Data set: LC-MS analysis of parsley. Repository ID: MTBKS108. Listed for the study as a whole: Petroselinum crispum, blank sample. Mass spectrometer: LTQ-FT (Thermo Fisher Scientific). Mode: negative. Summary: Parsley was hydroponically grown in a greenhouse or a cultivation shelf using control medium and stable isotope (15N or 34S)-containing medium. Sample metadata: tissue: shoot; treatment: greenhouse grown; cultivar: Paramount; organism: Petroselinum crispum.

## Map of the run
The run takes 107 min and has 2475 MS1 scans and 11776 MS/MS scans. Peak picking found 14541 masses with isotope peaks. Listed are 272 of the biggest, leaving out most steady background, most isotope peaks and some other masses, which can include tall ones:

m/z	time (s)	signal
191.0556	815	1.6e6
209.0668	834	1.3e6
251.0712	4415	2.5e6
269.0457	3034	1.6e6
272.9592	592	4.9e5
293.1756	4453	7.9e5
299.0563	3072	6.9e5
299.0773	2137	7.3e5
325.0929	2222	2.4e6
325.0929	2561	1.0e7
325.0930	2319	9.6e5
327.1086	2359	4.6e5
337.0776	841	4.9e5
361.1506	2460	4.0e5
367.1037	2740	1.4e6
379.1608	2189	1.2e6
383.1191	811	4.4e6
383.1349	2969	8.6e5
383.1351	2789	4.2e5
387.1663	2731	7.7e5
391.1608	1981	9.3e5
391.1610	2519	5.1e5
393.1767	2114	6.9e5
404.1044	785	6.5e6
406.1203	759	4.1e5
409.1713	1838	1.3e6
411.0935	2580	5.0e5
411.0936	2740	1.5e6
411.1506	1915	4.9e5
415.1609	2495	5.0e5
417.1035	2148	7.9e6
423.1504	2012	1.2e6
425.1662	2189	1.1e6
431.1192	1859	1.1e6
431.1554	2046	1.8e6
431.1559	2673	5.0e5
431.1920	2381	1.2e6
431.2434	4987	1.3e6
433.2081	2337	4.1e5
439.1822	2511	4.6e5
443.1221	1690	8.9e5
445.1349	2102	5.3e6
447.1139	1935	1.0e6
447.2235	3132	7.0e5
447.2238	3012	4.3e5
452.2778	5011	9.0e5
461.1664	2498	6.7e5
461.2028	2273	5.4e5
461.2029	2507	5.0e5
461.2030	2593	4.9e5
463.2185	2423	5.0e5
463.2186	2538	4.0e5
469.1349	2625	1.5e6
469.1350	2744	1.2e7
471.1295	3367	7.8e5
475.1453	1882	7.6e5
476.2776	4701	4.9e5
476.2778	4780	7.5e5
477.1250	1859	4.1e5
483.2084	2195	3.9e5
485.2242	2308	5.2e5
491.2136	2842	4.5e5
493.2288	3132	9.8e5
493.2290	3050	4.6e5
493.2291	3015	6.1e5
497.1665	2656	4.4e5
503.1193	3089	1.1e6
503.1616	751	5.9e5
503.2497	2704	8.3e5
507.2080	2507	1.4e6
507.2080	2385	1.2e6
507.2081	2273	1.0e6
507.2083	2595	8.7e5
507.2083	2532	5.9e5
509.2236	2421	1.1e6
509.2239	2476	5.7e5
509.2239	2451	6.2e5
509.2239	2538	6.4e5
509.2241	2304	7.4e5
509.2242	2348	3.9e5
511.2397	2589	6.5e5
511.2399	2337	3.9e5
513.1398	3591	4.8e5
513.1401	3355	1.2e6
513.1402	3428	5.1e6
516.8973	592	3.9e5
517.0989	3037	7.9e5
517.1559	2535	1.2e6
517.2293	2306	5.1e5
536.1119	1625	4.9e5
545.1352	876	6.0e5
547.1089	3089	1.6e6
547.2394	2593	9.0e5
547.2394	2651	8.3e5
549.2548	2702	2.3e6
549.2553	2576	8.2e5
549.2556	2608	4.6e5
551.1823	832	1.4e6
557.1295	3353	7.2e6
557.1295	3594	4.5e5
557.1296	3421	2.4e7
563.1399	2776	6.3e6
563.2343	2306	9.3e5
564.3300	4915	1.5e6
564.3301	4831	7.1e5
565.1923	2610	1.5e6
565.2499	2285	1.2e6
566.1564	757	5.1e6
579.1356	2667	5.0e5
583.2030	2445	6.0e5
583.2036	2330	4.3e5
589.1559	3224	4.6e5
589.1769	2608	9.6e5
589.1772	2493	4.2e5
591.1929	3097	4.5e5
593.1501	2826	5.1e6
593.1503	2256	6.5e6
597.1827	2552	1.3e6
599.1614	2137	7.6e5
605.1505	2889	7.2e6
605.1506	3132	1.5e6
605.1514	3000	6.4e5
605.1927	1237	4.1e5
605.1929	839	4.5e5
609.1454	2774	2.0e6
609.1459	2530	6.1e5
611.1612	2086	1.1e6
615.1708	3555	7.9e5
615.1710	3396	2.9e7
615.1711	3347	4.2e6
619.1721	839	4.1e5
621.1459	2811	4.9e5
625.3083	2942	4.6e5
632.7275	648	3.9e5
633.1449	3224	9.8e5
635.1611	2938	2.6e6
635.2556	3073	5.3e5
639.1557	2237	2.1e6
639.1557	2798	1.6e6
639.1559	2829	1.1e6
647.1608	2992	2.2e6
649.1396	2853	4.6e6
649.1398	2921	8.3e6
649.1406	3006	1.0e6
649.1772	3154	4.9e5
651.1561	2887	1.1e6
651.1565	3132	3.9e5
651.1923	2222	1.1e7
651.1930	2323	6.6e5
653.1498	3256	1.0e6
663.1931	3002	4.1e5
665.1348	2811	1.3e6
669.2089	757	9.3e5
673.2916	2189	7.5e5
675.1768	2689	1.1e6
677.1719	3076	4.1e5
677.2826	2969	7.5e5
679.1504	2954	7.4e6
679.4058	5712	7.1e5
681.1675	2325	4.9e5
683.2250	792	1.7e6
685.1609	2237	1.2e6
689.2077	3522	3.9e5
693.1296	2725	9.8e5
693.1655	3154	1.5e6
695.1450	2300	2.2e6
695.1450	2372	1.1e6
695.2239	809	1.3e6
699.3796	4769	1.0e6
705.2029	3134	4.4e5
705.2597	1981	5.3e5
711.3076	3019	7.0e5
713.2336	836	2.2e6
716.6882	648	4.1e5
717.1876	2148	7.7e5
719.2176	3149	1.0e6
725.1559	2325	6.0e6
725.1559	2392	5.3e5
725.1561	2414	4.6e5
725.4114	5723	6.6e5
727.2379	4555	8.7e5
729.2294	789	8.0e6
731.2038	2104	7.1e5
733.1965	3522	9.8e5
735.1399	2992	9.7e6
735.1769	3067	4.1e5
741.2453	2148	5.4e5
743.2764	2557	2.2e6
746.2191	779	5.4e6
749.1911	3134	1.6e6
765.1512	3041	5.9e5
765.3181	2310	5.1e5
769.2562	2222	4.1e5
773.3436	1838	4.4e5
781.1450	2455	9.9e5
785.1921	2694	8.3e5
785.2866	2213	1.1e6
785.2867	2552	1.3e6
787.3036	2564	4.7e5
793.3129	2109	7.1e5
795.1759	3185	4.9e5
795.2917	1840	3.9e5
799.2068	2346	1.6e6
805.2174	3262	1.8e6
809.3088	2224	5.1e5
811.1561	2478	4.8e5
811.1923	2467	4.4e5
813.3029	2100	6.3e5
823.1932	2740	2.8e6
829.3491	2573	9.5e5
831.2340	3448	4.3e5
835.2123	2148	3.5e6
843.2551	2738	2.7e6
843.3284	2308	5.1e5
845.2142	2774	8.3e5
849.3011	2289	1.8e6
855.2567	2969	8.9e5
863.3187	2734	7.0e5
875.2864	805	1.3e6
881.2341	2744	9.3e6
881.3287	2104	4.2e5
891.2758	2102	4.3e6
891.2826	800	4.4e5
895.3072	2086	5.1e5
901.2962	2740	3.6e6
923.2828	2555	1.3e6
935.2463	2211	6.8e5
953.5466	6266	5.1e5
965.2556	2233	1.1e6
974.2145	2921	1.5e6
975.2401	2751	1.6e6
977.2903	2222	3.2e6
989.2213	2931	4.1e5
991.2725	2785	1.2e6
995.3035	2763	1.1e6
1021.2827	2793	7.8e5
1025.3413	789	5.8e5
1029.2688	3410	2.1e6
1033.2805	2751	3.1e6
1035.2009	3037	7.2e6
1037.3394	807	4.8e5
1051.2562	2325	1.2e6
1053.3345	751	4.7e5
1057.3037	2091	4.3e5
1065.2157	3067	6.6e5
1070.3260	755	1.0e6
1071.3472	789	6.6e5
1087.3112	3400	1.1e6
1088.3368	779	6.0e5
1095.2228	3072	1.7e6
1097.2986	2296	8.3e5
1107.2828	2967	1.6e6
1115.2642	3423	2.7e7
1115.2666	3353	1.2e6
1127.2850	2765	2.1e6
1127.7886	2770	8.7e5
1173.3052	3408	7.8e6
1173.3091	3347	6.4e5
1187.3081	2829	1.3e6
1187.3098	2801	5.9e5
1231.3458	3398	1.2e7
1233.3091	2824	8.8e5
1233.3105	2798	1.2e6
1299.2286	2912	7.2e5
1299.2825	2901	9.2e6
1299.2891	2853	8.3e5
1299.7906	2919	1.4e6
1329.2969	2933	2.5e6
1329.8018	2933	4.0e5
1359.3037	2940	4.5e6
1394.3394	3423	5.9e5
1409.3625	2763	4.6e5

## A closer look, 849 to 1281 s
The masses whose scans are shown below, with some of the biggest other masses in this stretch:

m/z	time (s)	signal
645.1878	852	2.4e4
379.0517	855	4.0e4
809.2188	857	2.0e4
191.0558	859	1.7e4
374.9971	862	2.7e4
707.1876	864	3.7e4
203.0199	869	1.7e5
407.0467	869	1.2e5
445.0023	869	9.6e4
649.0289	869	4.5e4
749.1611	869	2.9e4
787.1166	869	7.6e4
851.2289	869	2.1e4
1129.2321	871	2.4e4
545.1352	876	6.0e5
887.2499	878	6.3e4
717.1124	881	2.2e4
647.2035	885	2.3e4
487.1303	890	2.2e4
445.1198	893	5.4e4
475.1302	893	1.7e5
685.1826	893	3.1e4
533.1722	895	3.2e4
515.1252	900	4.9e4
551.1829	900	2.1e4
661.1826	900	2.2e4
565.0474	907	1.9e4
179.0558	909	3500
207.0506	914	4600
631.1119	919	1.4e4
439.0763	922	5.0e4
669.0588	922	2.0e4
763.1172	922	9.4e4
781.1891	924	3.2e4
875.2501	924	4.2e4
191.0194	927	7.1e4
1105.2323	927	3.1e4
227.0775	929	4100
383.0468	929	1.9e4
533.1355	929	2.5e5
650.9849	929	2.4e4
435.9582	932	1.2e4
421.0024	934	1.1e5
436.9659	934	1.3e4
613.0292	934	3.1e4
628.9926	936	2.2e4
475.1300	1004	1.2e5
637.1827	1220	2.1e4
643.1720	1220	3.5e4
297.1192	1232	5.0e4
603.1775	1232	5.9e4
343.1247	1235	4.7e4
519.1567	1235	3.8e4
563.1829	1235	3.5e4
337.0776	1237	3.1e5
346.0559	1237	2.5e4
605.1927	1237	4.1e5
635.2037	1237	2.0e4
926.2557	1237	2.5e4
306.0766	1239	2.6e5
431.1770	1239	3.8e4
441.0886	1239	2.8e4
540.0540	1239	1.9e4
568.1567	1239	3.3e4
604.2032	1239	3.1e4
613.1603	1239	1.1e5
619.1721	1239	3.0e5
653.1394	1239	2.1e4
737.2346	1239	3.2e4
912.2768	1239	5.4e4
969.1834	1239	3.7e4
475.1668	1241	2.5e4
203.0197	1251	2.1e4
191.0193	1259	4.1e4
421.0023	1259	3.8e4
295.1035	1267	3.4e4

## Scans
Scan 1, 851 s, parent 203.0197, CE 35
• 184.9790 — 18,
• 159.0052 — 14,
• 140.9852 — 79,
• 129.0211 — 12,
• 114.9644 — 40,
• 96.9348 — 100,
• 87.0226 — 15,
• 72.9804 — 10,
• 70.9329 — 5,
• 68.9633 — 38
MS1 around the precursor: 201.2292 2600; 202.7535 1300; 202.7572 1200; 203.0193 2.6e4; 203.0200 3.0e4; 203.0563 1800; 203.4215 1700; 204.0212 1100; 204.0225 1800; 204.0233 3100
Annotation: Reads as inorganic or metal-containing ion. The spectrum may be mixed.

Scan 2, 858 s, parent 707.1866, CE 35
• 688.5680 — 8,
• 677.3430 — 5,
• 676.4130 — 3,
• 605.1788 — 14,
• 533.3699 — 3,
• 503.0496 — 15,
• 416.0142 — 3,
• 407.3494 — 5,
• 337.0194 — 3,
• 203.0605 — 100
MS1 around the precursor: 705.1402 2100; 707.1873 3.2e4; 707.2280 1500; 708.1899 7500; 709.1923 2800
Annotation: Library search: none. Formula candidates: C29H41O16P2-, score 0.49.

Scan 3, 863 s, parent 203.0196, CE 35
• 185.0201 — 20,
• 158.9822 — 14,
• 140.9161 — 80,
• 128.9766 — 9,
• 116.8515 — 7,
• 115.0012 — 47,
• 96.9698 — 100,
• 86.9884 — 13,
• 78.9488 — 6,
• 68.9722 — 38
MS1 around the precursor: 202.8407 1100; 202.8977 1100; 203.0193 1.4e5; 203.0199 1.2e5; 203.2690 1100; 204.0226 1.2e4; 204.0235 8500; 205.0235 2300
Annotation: Reads as inorganic or metal-containing ion. The spectrum may be mixed.

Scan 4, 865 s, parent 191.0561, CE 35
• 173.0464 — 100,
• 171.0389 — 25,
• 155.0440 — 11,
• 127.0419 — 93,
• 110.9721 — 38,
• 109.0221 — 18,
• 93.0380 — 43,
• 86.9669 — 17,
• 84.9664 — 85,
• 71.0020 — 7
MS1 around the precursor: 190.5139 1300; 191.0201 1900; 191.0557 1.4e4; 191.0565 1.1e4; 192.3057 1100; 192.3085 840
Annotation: Tentatively Quinic acid, O=C(O)C1(O)CC(O)C(O)C(O)C1 or a related isomer (C7H12O6, [M-H]-). Much of the strong signal is not assigned to this ion. The spectrum may be mixed.

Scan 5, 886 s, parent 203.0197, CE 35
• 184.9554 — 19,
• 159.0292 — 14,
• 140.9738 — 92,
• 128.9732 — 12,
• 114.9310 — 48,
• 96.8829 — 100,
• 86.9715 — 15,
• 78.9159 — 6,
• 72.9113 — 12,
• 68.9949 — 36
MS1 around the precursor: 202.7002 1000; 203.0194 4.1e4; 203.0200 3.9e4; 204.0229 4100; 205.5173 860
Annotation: Reads as inorganic or metal-containing ion. The spectrum may be mixed.

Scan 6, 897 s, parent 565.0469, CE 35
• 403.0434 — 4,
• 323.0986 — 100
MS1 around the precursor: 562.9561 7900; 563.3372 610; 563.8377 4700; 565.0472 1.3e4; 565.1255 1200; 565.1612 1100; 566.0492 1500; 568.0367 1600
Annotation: Tentatively Uridine diphosphate glucose, O=c1nc(O)ccn1C1OC(COP(=O)(O)OP(=O)(O)OC2OC(CO)C(O)C(O)C2O)C(O)C1O or a related isomer (C15H24N2O17P2, [M-H]-). Likely class: Pyrimidine nucleotides. This scan alone may not settle the call.
Fragment ions: 323.0986: C12H19O10-

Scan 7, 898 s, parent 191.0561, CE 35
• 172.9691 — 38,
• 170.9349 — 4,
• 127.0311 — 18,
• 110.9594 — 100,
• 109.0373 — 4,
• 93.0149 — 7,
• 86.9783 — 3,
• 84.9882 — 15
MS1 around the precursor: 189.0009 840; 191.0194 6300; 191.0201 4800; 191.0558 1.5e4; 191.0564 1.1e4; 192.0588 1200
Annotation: Best ion formula, uncertain: C7H11O6-. Much of the strong signal is not assigned to this ion. The spectrum may be mixed.

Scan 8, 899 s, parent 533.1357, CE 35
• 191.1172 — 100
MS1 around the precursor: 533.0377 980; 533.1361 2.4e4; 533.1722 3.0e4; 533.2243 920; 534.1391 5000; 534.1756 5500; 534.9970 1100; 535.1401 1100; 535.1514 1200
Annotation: Best ion formula, uncertain: C18H29O18-. This scan alone may not settle the call. Much of the strong signal is not assigned to this ion. The spectrum may be mixed.

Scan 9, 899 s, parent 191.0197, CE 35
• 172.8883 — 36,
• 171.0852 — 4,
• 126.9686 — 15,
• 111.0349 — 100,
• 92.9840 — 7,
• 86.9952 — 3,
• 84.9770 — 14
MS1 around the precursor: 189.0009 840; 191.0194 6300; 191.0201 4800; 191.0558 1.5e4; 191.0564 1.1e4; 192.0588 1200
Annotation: Best ion formula, uncertain: C6H7O7-. This scan alone may not settle the call. Much of the strong signal is not assigned to this ion. The spectrum may be mixed.

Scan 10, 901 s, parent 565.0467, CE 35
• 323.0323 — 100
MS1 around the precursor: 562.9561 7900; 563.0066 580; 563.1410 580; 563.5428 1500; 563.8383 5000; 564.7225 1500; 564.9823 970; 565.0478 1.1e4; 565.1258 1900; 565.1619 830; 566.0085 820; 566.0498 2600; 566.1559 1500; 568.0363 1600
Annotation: Tentatively Uridine diphosphate glucose, O=c1nc(O)ccn1C1OC(COP(=O)(O)OP(=O)(O)OC2OC(CO)C(O)C(O)C2O)C(O)C1O or a related isomer (C15H24N2O17P2, [M-H]-).
Fragment ions: 323.0323: C14H12O7P-

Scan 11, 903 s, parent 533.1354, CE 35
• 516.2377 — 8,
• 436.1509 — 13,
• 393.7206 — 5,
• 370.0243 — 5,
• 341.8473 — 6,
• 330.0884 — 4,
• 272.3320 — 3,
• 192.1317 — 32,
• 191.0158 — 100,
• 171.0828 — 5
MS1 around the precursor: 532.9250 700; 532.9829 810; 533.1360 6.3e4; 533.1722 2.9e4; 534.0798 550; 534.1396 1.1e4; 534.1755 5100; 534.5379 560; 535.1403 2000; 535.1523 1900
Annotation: Best ion formula, uncertain: C18H29O18-. This scan alone may not settle the call. Much of the strong signal is not assigned to this ion.

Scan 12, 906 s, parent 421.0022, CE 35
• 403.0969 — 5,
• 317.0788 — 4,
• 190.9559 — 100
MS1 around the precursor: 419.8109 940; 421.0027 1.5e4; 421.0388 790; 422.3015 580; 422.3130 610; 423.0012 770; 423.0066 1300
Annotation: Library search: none. Formula candidates: C15H13BrF3N2O4-, score 0.86. Top candidate: [M-H]- of C15H14BrF3N2O4.

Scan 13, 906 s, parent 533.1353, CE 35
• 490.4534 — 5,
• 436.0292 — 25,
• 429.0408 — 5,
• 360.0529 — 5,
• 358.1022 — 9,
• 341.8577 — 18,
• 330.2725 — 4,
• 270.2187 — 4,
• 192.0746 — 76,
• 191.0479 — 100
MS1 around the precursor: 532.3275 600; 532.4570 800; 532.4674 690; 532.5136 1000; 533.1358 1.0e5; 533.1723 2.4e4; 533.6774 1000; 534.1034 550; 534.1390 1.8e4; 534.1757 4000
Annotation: Best ion formula, uncertain: C18H29O18-. This scan alone may not settle the call. Much of the strong signal is not assigned to this ion.

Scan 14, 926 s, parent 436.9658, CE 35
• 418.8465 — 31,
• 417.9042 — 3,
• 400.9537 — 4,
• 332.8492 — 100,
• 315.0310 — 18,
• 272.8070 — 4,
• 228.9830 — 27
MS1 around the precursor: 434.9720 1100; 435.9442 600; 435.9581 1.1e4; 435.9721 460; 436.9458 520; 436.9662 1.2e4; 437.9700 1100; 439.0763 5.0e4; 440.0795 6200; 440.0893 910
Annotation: Reads as inorganic or metal-containing ion.

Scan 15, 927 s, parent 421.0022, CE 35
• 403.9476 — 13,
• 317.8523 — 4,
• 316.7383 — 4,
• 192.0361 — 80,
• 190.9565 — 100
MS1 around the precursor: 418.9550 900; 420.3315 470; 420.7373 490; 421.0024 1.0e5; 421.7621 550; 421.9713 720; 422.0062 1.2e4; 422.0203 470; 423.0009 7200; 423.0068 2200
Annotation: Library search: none. Formula candidates: C15H13BrF3N2O4-, score 0.89. Top candidate: [M-H]- of C15H14BrF3N2O4.

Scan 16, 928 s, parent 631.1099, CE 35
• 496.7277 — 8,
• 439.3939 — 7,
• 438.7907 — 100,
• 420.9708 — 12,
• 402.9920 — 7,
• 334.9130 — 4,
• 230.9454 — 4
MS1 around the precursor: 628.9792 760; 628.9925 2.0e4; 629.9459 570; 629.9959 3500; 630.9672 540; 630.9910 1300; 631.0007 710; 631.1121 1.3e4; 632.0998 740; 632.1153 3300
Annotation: Reads as inorganic or metal-containing ion.

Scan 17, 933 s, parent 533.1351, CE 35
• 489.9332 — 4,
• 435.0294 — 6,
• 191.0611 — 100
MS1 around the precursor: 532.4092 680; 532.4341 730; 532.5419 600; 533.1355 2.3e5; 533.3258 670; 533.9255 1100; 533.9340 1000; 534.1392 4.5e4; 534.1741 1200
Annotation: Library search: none. No confident formula.

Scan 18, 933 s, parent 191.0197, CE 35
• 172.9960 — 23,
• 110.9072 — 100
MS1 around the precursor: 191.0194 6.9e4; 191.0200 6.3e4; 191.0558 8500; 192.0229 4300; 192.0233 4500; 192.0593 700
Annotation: Best ion formula, uncertain: C6H7O7-. Much of the strong signal is not assigned to this ion. The spectrum may be mixed.

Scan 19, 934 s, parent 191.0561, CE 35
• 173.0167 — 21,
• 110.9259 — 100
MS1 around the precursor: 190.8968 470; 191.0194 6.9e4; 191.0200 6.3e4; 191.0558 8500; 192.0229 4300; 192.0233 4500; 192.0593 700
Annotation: Best ion formula, uncertain: C7H11O6-. Much of the strong signal is not assigned to this ion. The spectrum may be mixed.

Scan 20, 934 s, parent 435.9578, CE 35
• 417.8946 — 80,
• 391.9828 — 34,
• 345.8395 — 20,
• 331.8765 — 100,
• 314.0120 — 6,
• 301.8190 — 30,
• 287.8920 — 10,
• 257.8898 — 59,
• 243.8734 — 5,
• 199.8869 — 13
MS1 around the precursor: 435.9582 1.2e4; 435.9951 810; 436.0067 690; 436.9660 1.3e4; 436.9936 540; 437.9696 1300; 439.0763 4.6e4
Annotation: Reads as inorganic or metal-containing ion.

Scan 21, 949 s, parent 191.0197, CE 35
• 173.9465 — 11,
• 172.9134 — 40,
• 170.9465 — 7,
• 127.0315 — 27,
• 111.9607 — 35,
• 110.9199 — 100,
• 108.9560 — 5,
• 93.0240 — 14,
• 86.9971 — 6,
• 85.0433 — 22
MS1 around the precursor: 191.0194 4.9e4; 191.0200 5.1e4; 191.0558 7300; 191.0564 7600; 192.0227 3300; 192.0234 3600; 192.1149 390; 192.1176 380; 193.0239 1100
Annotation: Best ion formula, uncertain: C6H7O7-. This scan alone may not settle the call. Much of the strong signal is not assigned to this ion. The spectrum may be mixed.

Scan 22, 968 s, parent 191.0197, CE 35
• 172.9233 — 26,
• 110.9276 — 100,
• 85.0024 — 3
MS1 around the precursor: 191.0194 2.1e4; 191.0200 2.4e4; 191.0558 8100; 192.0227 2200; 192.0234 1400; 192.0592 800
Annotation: Composition C6H7O7-; not identified further. This scan alone may not settle the call. Much of the strong signal is not assigned to this ion. The spectrum may be mixed.

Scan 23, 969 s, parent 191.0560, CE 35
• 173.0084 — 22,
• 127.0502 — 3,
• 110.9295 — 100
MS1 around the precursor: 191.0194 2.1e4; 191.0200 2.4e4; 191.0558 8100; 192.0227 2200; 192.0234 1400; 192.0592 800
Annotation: Best ion formula, uncertain: C7H11O6-. This scan alone may not settle the call. Much of the strong signal is not assigned to this ion. The spectrum may be mixed.

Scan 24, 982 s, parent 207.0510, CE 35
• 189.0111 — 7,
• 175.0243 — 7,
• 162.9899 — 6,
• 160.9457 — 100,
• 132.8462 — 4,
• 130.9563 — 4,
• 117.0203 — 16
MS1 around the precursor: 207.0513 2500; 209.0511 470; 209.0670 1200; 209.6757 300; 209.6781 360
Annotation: Best ion formula, uncertain: C7H11O7-. This ion alone may not settle the call. Much of the strong signal is not assigned to this ion.

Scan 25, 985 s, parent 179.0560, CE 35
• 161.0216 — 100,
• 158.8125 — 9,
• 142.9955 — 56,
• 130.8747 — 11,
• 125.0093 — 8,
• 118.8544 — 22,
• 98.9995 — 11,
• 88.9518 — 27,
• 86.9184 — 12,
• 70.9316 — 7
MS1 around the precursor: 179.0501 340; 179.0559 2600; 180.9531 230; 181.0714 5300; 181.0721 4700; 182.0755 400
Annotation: Best ion formula, uncertain: C6H11O6-. Much of the strong signal is not assigned to this ion.

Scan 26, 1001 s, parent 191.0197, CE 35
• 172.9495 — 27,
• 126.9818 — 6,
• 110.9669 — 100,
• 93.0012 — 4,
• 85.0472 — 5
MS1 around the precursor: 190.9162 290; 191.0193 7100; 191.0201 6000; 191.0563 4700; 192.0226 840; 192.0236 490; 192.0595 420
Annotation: Reads as inorganic or metal-containing ion. The spectrum may be mixed.

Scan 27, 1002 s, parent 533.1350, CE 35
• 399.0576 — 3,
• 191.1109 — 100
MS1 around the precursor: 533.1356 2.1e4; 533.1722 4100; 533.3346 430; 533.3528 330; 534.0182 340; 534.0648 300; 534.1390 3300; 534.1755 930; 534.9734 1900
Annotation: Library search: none. Formula candidates: C22H29O13S-, score 0.31.

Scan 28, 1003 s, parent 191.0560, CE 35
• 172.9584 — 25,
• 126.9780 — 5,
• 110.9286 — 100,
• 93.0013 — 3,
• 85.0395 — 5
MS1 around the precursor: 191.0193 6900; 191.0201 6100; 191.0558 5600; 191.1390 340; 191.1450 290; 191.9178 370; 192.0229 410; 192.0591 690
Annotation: Best ion formula, uncertain: C7H11O6-. Much of the strong signal is not assigned to this ion. The spectrum may be mixed.

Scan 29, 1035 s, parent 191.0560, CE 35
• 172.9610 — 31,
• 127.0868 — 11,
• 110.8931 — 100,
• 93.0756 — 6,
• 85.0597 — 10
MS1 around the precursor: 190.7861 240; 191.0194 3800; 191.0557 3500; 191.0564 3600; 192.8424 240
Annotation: Best ion formula, uncertain: C7H11O6-. Much of the strong signal is not assigned to this ion. The spectrum may be mixed.

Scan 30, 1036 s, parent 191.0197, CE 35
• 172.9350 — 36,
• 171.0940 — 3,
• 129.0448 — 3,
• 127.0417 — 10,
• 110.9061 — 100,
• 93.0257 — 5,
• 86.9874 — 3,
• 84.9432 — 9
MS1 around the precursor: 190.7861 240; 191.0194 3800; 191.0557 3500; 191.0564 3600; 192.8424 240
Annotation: Best ion formula, uncertain: C6H7O7-. This scan alone may not settle the call. Much of the strong signal is not assigned to this ion. The spectrum may be mixed.

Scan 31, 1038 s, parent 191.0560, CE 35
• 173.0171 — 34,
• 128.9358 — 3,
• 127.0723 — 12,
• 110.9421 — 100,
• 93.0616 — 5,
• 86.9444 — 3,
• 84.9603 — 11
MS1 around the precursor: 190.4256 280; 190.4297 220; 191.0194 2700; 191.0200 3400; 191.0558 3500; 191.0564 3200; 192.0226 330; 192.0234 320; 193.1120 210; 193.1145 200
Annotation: Composition C7H11O6-; not identified further. Much of the strong signal is not assigned to this ion. The spectrum may be mixed.

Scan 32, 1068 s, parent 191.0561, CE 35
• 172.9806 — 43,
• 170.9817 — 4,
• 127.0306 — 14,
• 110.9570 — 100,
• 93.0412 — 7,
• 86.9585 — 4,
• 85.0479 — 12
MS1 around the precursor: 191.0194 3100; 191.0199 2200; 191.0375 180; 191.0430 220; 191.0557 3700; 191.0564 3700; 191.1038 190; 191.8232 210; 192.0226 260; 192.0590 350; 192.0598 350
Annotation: Best ion formula, uncertain: C7H11O6-. This scan alone may not settle the call. Much of the strong signal is not assigned to this ion. The spectrum may be mixed.

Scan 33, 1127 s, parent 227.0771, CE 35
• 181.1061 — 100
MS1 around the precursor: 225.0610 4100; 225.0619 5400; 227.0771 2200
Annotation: Best ion formula, uncertain: C7H15O8-. This ion alone may not settle the call. Much of the strong signal is not assigned to this ion.

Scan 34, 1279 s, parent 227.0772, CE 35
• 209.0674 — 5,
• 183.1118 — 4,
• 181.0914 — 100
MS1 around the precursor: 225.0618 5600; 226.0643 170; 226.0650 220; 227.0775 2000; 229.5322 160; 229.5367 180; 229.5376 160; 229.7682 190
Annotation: Best ion formula, uncertain: C7H15O8-. This ion alone may not settle the call. Much of the strong signal is not assigned to this ion.

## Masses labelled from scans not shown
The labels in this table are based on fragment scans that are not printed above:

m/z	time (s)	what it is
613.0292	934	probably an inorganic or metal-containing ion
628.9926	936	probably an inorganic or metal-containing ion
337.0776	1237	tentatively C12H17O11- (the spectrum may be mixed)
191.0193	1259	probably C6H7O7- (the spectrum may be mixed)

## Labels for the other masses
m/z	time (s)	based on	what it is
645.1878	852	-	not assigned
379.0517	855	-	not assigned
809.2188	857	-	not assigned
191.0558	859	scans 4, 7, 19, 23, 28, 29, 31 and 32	tentatively Quinic acid or an isomer, C7H12O6 [M-H]- (the spectrum may be mixed)
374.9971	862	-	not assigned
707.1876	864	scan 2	not assigned
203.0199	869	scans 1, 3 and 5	probably an inorganic or metal-containing ion
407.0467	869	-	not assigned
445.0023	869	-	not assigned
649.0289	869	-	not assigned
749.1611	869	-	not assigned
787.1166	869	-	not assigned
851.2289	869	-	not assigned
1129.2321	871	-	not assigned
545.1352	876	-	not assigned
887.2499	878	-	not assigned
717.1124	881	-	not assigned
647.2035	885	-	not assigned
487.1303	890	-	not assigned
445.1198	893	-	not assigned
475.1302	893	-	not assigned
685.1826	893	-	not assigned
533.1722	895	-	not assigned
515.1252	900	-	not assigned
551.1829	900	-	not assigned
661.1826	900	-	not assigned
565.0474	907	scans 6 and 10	tentatively Uridine diphosphate glucose or an isomer, C15H24N2O17P2 [M-H]-
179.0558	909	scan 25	tentatively C6H11O6- (the spectrum may be mixed)
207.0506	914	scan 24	tentatively C7H11O7- (the spectrum may be mixed)
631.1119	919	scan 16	probably an inorganic or metal-containing ion
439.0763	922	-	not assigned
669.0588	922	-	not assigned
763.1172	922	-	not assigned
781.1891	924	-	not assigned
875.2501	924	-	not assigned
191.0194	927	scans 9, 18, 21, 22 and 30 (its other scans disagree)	tentatively C6H7O7- (the spectrum may be mixed)
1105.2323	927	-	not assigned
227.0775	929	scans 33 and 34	tentatively C7H15O8- (the spectrum may be mixed)
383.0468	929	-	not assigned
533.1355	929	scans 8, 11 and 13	tentatively C18H29O18- (the spectrum may be mixed)
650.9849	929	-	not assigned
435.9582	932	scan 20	probably an inorganic or metal-containing ion
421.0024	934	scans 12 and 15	not assigned
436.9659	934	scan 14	probably an inorganic or metal-containing ion
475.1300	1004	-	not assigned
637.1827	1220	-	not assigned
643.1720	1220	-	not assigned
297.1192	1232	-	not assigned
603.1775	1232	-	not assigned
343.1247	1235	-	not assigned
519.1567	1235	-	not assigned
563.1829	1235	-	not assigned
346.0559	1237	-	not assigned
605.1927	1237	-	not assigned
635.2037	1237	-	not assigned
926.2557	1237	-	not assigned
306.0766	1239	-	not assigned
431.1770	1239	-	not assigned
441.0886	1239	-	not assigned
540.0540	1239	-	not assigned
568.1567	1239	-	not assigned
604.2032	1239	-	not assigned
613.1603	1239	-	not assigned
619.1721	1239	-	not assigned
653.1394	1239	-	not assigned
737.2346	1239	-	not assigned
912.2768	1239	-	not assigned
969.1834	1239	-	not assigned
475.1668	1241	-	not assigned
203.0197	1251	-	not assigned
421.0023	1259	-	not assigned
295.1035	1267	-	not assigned